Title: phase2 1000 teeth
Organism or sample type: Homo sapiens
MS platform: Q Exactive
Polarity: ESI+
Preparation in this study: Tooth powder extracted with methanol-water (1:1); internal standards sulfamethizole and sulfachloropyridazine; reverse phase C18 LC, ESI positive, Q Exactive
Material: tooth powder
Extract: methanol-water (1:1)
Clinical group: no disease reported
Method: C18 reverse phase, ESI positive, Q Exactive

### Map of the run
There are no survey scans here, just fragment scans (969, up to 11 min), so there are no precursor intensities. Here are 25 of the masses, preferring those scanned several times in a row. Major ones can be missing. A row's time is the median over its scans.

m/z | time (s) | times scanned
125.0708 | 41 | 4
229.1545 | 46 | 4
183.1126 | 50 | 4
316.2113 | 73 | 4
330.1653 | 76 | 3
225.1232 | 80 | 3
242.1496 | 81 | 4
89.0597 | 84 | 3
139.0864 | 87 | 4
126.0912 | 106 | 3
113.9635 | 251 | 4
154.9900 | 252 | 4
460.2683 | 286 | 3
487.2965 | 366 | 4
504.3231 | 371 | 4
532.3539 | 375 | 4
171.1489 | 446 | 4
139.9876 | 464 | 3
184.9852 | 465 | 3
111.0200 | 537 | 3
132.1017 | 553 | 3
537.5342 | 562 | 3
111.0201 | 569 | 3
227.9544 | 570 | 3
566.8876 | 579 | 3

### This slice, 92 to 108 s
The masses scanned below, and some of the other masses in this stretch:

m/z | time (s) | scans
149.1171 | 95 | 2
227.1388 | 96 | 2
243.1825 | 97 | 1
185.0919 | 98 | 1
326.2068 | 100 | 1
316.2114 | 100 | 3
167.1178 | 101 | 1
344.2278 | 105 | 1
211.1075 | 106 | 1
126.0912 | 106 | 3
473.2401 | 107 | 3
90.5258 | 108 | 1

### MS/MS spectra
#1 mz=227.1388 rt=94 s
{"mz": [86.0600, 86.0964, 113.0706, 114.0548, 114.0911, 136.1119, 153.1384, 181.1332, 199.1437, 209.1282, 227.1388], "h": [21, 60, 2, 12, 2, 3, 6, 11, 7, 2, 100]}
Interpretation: C11H19N2O3+; most likely C11H18N2O3 as [M+H]+. No structure assigned. Likely class: Carboxylic acids and derivatives.
Candidates for C11H18N2O3 [M+H]+, with the chance of each: CC(C)CC1NC(=O)C2C(O)CCN2C1=O (27%) | cyclo(L-Leu-L-4-Hyp), CC(C)CC1NC(=O)C2CC(O)CN2C1=O (12%) | cyclo(2-Hydroxy-Pro-Leu), CC(C)CC1NC(=O)C2(O)CCCN2C1=O (9%) | CCC(C)C1NC(=O)C2C(O)CCN2C1=O (6%) | CC(C)CC1N=C(O)C2CCC(O)N2C1=O (6%) | none of these (40%)
Peak formulas, by exact mass: 86.0600: C4H8NO+ | 86.0964: C5H12N+ | 114.0548: C5H8NO2+ | 136.1119: C9H14N+ | 153.1384: C9H17N2+ | 181.1332: C10H17N2O+ | 199.1437: C10H19N2O2+ | 209.1282: C11H17N2O2+ | 227.1388: precursor

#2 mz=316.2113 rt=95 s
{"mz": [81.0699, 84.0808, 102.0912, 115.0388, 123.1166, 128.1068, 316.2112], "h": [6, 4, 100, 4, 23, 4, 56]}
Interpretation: C16H30NO5+; most likely C16H29NO5 as [M+H]+. No structure assigned. Likely class: Fatty Acyls.
Candidates for C16H29NO5 [M+H]+, with the chance of each: COC(=O)CCC(=O)OCCN1C(C)(C)CC(O)CC1(C)C (11%) | CC1(C)CC(OC(=O)CCCC(=O)O)CC(C)(C)N1CCO (in silico) (3%) | COC(=O)CCC(=O)OC1CC(C)(C)N(CCO)C(C)(C)C1 (in silico) (3%) | none of these (83%)
Peak formulas, by exact mass: 81.0699: C6H9+ | 102.0912: C5H12NO+ | 115.0388: C5H7O3+ | 123.1166: C9H15+ | 316.2112: precursor

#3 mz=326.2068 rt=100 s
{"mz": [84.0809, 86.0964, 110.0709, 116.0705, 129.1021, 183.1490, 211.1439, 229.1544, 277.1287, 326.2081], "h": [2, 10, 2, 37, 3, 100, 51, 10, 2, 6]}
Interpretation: C16H28N3O4+; most likely C16H27N3O4 as [M+H]+. No structure assigned.
Candidates for C16H27N3O4 [M+H]+, with the chance of each: Pro-Ile-Pro, CCC(C)C(NC(=O)C1CCCN1)C(=O)N1CCCC1C(=O)O (47%) | Pro-Leu-Pro, CC(C)CC(NC(=O)C1CCCN1)C(=O)N1CCCC1C(=O)O (14%) | none of these (39%)
Peak formulas, by exact mass: 86.0964: C5H12N+ | 116.0705: C5H10NO2+ | 183.1490: C10H19N2O+ | 211.1439: C11H19N2O2+ | 229.1544: C11H21N2O3+ | 326.2081: precursor

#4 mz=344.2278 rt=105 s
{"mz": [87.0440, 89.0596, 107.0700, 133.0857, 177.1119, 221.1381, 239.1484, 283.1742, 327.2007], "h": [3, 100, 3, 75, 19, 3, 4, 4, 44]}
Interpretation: [M+NH4]+ of C14H30O8: heptaethylene glycol, OCCOCCOCCOCCOCCOCCOCCO. Likely class: Organooxygen compounds.
Candidates for C14H30O8 [M+NH4]+, with the chance of each: heptaethylene glycol, OCCOCCOCCOCCOCCOCCOCCO (96%) | none of these (4%)
Peak formulas, by exact mass: 89.0596: C4H9O2+ (piece *CCOCCO) | 133.0857: C6H13O3+ (piece *CCOCCOCCO) | 177.1119: C8H17O4+ (piece *CCOCCOCCOCCO) | 327.2007: C14H31O8+

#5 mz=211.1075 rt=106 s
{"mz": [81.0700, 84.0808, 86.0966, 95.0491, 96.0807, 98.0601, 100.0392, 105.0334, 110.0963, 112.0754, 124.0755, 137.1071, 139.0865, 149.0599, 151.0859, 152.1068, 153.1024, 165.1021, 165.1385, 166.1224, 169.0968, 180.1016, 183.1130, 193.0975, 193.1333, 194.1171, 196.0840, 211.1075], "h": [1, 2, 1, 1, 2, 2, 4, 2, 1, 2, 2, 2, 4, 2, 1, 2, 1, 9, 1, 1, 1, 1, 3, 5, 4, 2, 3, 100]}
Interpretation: Tentative composition C10H15N2O3+.
Peak formulas, by exact mass: 81.0700: C6H9+ | 84.0808: C5H10N+ | 86.0966: C5H12N+ | 95.0491: C6H7O+ | 96.0807: C6H10N+ | 98.0601: C5H8NO+ | 100.0392: C4H6NO2+ | 105.0334: C7H5O+ | 110.0963: C7H12N+ | 112.0754: C6H10NO+ | 124.0755: C7H10NO+ | 137.1071: C8H13N2+ | 139.0865: C7H11N2O+ | 149.0599: C9H9O2+ | 151.0859: C8H11N2O+ | 152.1068: C9H14NO+ | 153.1024: C8H13N2O+ | 165.1021: C9H13N2O+ | 169.0968: C8H13N2O2+ | 183.1130: C9H15N2O2+ | 193.0975: C10H13N2O2+ | 196.0840: C9H12N2O3+• | 211.1075: precursor

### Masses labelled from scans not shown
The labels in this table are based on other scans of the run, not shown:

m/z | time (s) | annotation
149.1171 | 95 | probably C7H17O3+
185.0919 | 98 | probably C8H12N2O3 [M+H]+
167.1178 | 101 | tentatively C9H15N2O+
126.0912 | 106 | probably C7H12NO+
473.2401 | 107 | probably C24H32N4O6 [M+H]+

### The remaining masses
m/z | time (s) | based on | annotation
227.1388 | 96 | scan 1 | probably C11H18N2O3 [M+H]+
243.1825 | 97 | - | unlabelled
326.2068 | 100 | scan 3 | probably C16H27N3O4 [M+H]+
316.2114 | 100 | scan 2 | probably C16H29NO5 [M+H]+
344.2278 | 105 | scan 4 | heptaethylene glycol, C14H30O8 [M+NH4]+, usually a lab contaminant
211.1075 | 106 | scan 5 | tentatively C10H15N2O3+
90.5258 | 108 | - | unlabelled